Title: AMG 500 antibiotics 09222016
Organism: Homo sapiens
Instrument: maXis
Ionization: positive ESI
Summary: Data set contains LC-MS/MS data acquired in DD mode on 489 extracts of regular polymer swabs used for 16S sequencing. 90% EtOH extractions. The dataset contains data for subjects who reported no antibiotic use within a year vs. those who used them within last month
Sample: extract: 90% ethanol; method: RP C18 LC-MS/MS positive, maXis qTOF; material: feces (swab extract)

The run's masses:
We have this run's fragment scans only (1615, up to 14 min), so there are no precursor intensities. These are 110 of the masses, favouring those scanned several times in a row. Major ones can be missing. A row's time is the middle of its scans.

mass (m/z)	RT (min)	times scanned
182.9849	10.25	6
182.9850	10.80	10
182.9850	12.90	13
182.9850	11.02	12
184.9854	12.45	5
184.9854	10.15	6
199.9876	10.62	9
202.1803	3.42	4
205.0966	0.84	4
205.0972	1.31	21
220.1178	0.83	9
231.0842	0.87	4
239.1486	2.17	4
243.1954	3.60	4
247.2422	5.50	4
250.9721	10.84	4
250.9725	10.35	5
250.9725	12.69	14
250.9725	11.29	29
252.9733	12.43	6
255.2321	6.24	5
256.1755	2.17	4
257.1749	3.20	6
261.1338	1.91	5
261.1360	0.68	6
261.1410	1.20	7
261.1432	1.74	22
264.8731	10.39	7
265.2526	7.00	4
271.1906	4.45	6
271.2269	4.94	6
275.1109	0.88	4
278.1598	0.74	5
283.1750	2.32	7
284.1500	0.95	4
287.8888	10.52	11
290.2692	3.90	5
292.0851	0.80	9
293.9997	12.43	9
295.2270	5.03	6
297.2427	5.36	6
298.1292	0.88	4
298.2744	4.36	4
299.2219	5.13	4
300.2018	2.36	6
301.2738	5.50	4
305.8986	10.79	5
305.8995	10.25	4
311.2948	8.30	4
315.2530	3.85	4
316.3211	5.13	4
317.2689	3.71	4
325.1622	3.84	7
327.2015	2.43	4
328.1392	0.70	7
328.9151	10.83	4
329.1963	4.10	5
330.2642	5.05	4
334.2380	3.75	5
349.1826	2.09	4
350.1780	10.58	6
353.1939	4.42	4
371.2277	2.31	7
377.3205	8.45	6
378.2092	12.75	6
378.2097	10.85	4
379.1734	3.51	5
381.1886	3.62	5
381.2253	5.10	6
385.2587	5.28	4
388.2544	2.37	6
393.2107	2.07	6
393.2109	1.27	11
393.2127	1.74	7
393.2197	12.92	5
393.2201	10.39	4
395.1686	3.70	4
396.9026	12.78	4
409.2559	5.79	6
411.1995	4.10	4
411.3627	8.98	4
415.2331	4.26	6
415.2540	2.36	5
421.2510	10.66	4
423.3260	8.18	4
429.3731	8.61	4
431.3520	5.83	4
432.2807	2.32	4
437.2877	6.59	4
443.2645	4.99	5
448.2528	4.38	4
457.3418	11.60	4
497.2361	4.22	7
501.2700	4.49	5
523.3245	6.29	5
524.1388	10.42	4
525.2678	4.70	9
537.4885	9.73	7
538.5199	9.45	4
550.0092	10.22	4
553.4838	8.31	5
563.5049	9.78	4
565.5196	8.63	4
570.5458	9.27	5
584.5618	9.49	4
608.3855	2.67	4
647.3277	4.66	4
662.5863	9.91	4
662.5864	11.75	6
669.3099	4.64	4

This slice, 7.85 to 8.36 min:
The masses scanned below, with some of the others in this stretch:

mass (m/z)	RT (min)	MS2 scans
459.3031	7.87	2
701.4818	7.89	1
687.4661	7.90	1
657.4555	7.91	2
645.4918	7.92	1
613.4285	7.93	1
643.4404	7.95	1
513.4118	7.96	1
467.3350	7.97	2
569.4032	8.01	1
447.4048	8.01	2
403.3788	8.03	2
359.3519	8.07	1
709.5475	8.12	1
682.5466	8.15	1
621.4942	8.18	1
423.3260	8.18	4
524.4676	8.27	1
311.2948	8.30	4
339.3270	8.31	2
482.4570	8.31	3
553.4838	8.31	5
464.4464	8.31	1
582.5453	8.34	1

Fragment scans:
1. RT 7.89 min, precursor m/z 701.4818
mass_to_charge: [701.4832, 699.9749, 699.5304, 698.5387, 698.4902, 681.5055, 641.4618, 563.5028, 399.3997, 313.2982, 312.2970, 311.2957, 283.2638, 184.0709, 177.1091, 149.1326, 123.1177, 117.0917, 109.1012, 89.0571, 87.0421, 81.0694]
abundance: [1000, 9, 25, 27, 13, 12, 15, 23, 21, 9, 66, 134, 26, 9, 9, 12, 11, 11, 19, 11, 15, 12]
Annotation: Low-mass fragments fit 109.1012 C8H13+, 81.0694 C6H9+. No formula scored well. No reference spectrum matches.

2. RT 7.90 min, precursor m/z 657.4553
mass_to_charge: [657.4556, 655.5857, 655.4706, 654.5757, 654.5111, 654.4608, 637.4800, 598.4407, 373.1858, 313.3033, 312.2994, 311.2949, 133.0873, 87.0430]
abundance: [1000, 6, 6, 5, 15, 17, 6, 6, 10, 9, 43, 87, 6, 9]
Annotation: Composition C34H66NaO10+; not identified further.

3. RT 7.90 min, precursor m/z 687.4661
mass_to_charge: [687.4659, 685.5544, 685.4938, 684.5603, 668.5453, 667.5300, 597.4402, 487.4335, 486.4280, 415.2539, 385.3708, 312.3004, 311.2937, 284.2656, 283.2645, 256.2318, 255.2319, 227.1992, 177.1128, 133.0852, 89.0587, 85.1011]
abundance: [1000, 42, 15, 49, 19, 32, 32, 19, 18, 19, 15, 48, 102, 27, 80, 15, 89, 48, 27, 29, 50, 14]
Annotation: Low-mass fragments fit 133.0852 C6H13O3+, 85.1011 C6H13+. No formula scored well. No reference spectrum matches.

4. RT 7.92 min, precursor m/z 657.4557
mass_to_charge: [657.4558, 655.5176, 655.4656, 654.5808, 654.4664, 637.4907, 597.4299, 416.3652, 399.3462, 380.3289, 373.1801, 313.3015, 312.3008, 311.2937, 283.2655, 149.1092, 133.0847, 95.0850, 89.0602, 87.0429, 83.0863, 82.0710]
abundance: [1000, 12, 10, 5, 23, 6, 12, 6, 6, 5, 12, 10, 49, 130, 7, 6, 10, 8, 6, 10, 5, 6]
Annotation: [M+Na]+ of C34H66O10; a weak lead is CCCCCCCCCCCCCCCCCC(=O)OCCOCCOCCOCCOCCOCCOCCOC(C)=O or something close to it. Confidence 0.52. Likely class: Fatty Acyls.
Candidates for C34H66O10 [M+Na]+, with the chance of each: CCCCCCCCCCCCCCCCCC(=O)OCCOCCOCCOCCOCCOCCOCCOC(C)=O, p=38% | other, p=62%
Peaks: 657.4558: C34H66NaO10+ precursor | 597.4299: C32H62NaO8+ (C2H4O2 lost) | 399.3462: C24H47O4+ | 311.2937: C20H39O2+ | 95.0850: C7H11+ | 87.0429: C4H7O2+

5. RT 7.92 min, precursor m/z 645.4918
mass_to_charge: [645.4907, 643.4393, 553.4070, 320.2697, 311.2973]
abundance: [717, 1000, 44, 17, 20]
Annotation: Composition C34H70NaO9+; not identified further. This ion alone may not settle the call.

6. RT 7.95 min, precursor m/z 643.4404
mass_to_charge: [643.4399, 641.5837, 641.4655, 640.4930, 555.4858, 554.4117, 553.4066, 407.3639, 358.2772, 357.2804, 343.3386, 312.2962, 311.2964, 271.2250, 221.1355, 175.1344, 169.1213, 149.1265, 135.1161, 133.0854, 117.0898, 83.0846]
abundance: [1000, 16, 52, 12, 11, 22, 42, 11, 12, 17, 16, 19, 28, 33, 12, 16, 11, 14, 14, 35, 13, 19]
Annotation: Low-mass fragments fit 135.1161 C10H15+, 133.0854 C6H13O3+. No formula scored well. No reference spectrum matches.

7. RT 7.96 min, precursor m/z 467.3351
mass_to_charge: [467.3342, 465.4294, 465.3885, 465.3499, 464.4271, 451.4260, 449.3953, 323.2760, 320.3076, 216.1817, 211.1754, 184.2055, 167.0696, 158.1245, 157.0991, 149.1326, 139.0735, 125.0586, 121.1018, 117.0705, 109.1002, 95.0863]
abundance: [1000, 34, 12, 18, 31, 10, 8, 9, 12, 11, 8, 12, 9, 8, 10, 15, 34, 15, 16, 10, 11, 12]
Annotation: No formula scored well. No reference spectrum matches.

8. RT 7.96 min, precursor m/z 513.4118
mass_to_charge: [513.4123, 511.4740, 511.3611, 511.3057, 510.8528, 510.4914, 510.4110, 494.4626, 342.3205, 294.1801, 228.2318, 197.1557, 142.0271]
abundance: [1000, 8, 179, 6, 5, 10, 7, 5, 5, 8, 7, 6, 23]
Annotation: Best ion formula, uncertain: C28H58NaO6+. This ion alone may not settle the call.

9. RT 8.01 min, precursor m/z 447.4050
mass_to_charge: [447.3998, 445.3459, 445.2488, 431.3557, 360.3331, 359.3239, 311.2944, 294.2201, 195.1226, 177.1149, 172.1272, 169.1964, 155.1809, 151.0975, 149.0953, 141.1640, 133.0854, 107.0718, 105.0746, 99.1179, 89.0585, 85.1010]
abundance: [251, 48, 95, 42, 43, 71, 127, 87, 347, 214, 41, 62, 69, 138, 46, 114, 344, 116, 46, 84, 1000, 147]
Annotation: Likely formula C26H54O5 ([M+H]+, ion C26H55O5+). This scan alone may not settle the call. Confidence 0.89.
Candidates for C26H54O5 [M+H]+, with the chance of each: 2-[2-[2-(2-octadecoxyethoxy)ethoxy]ethoxy]ethanol, CCCCCCCCCCCCCCCCCCOCCOCCOCCOCCO, p=40% | other, p=60%
Peaks: 447.3998: C26H55O5+ precursor | 195.1226: C8H19O5+ | 149.0953: C10H13O+ | 141.1640: C10H21+ | 85.1010: C6H13+

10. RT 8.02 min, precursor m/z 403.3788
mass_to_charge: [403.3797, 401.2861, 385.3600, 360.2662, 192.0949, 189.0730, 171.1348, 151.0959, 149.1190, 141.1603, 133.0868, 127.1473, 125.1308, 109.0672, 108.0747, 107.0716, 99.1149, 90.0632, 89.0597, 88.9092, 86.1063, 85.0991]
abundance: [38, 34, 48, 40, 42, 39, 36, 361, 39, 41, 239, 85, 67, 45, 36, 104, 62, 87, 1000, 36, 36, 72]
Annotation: Likely formula C24H50O4 ([M+H]+, ion C24H51O4+). This scan alone may not settle the call. Confidence 0.85.
Candidates for C24H50O4 [M+H]+, with the chance of each: 2-[2-(2-octadecoxyethoxy)ethoxy]ethanol, CCCCCCCCCCCCCCCCCCOCCOCCOCCO, p=31% | other, p=69%
Peaks: 403.3797: C24H51O4+ precursor | 151.0959: C6H15O4+ | 127.1473: C9H19+

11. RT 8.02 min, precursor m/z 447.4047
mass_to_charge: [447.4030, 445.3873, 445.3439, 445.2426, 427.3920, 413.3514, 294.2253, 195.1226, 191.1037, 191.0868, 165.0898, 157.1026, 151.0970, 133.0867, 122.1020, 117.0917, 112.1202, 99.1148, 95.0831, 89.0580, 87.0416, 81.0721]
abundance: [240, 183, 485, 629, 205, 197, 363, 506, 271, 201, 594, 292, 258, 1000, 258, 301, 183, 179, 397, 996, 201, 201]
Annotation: Best ion formula, uncertain: C26H55O5+. Much of the strong signal is not assigned to this ion.

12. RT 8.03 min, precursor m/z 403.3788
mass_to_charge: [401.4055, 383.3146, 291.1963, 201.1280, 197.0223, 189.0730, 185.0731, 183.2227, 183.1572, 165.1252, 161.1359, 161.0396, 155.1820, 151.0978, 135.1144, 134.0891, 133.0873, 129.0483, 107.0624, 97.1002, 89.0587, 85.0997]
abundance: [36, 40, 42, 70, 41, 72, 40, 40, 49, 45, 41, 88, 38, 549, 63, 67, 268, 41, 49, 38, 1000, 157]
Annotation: Likely formula C24H50O4 ([M+H]+, ion C24H51O4+). This scan alone may not settle the call. Confidence 0.85.
Candidates for C24H50O4 [M+H]+, with the chance of each: 2-[2-(2-octadecoxyethoxy)ethoxy]ethanol, CCCCCCCCCCCCCCCCCCOCCOCCOCCO, p=31% | other, p=69%

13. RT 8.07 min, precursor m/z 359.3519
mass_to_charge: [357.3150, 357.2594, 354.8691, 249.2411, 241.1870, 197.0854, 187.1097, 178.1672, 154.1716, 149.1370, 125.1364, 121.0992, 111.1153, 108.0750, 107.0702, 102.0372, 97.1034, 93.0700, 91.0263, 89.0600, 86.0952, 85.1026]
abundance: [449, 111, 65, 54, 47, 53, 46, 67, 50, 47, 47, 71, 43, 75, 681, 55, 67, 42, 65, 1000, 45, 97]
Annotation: Best ion formula, uncertain: C22H47O3+. This scan alone may not settle the call. Confidence 0.81.
Candidates for C22H46O3 [M+H]+, with the chance of each: 2-(2-octadecoxyethoxy)ethanol, CCCCCCCCCCCCCCCCCCOCCOCCO, p=14% | 2-methoxy-3-octadecoxypropan-1-ol, CCCCCCCCCCCCCCCCCCOCC(CO)OC, p=9% | 1-methoxy-3-octadecoxypropan-2-ol, CCCCCCCCCCCCCCCCCCOCC(O)COC, p=7% | 2-[2-(16-methylheptadecoxy)ethoxy]ethanol, CC(C)CCCCCCCCCCCCCCCOCCOCCO, p=6% | 4-octadecoxybutane-1,3-diol, CCCCCCCCCCCCCCCCCCOCC(O)CCO, p=4% | other, p=60%
Peaks: 107.0702: C4H11O3+ | 93.0700: C7H9+

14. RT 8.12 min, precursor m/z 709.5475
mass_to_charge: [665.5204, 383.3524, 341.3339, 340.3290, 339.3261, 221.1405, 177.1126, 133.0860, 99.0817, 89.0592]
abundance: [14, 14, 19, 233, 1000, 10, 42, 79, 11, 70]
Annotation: Best ion formula, uncertain: C38H77O11+. This ion alone may not settle the call.

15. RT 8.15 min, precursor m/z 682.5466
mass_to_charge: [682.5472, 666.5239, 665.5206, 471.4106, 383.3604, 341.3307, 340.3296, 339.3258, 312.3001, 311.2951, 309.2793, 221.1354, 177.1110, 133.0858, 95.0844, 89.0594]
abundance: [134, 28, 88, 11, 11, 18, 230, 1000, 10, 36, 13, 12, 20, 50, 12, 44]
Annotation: Likely formula C36H72O10 ([M+NH4]+, ion C36H76NO10+).

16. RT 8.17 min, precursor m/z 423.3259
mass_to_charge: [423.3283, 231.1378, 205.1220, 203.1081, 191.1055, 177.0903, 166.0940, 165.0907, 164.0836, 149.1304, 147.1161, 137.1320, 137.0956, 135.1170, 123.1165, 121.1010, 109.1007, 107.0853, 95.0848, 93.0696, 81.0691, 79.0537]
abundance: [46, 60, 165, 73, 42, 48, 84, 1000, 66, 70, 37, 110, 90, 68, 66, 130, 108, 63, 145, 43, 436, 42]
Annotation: Composition C29H43O2+; not identified further. Confidence 1.00. Likely class: Prenol lipids.
Peaks: 423.3283: C29H43O2+ precursor | 231.1378: C15H19O2+ | 205.1220: C13H17O2+ | 191.1055: C12H15O2+ | 177.0903: C11H13O2+ | 165.0907: C10H13O2+ | 137.1320: C10H17+ | 137.0956: C9H13O+ | 135.1170: C10H15+ | 123.1165: C9H15+ | 121.1010: C9H13+ | 109.1007: C8H13+ | 107.0853: C8H11+ | 95.0848: C7H11+ | 93.0696: C7H9+ | 81.0691: C6H9+ | 79.0537: C6H7+

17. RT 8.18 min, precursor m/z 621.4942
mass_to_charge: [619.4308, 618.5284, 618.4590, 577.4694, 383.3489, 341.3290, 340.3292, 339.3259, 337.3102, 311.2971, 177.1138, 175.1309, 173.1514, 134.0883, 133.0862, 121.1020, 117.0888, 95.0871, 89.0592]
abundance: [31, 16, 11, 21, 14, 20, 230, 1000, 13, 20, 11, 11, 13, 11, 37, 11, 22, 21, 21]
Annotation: Best ion formula, uncertain: C34H69O9+. This ion alone may not settle the call.

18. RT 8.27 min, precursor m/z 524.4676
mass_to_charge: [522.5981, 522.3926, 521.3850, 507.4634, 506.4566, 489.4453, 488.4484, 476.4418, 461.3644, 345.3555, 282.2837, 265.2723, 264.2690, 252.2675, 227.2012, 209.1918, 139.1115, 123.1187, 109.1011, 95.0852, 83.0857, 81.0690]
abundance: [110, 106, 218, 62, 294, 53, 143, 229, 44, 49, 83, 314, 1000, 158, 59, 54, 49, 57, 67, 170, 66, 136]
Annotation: Composition C32H62NO4+; not identified further.

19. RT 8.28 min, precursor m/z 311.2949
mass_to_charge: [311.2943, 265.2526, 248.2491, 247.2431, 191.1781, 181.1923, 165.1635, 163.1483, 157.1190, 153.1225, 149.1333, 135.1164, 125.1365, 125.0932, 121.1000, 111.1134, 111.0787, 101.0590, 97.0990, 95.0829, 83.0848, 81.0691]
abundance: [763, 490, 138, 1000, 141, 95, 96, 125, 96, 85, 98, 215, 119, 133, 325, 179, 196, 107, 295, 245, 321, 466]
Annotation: Composition C20H39O2+; not identified further.

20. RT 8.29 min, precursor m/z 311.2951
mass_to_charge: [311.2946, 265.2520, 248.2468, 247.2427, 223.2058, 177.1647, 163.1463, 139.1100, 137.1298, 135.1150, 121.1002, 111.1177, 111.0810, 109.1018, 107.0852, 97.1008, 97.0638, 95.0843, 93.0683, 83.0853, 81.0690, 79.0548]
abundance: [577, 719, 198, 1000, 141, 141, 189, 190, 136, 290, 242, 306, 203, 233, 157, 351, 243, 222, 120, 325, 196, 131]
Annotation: Composition C20H39O2+; not identified further. Confidence 0.98. Likely class: Fatty Acyls. This scan alone may not settle the call.
Peaks: 311.2946: C20H39O2+ precursor | 265.2520: C18H33O+ (C2H6O lost) | 223.2058: C15H27O+ (C5H12O lost) | 121.1002: C9H13+ | 111.0810: C7H11O+ | 107.0852: C8H11+ | 97.1008: C7H13+ | 97.0638: C6H9O+ | 95.0843: C7H11+ | 83.0853: C6H11+ | 81.0690: C6H9+ | 79.0548: C6H7+

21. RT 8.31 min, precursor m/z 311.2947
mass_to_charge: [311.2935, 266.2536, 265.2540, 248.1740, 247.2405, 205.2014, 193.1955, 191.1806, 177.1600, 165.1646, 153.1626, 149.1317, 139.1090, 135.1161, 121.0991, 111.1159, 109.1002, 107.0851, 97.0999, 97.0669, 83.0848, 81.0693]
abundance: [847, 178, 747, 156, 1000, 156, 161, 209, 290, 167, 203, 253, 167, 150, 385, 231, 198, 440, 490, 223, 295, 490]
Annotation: Likely the lipid FA 18:1 ethyl ester (C20H38O2, [M+H]+). Confidence 0.88.
Peaks: 311.2935: C20H39O2+ precursor | 247.2405: C18H31+ | 153.1626: C11H21+ | 149.1317: C11H17+ | 135.1161: C10H15+ | 111.1159: C8H15+ | 109.1002: C8H13+ | 107.0851: C8H11+ | 97.0999: C7H13+ | 83.0848: C6H11+ | 81.0693: C6H9+

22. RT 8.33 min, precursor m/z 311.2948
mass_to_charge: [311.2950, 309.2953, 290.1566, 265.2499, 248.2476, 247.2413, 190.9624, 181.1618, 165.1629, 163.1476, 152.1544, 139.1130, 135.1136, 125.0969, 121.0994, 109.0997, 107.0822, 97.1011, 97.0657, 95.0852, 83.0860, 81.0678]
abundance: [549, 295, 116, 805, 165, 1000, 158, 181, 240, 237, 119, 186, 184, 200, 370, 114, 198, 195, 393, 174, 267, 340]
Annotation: Likely formula C20H38O2 ([M+H]+, ion C20H39O2+).

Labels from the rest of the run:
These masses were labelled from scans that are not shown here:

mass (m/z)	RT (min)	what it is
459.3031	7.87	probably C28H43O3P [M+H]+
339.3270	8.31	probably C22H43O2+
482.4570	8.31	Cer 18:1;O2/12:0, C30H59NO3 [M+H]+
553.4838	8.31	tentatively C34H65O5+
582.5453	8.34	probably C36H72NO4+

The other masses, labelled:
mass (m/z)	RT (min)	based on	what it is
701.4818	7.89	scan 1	unknown
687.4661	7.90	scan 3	unknown
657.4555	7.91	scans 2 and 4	tentatively CCCCCCCCCCCCCCCCCC(=O)OCCOCCOCCOCCOCCOCCOCCOC(C)=O or an isomer, C34H66O10 [M+Na]+, usually a lab contaminant
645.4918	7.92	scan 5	probably C34H70NaO9+
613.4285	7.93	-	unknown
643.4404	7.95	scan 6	unknown
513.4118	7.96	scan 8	tentatively C28H58NaO6+
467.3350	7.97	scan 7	unknown
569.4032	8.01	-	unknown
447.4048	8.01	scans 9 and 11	probably C26H54O5 [M+H]+
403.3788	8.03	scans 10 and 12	probably C24H50O4 [M+H]+
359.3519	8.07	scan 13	tentatively C22H47O3+
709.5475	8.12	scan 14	tentatively C38H77O11+
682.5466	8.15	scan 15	probably C36H72O10 [M+NH4]+
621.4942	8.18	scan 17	tentatively C34H69O9+
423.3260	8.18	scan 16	C29H43O2+
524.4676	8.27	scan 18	probably C32H62NO4+
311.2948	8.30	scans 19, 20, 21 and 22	likely FA 18:1 ethyl ester, C20H38O2 [M+H]+
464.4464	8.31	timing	probably [M+H-H2O]+ of the molecule that gives 482.4570 (Cer 18:1;O2/12:0)

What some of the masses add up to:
- At 8.31 min, 2 masses probably come from one molecule, Cer 18:1;O2/12:0 (C30H59NO3): 482.4570 [M+H]+ and 464.4464 [M+H-H2O]+.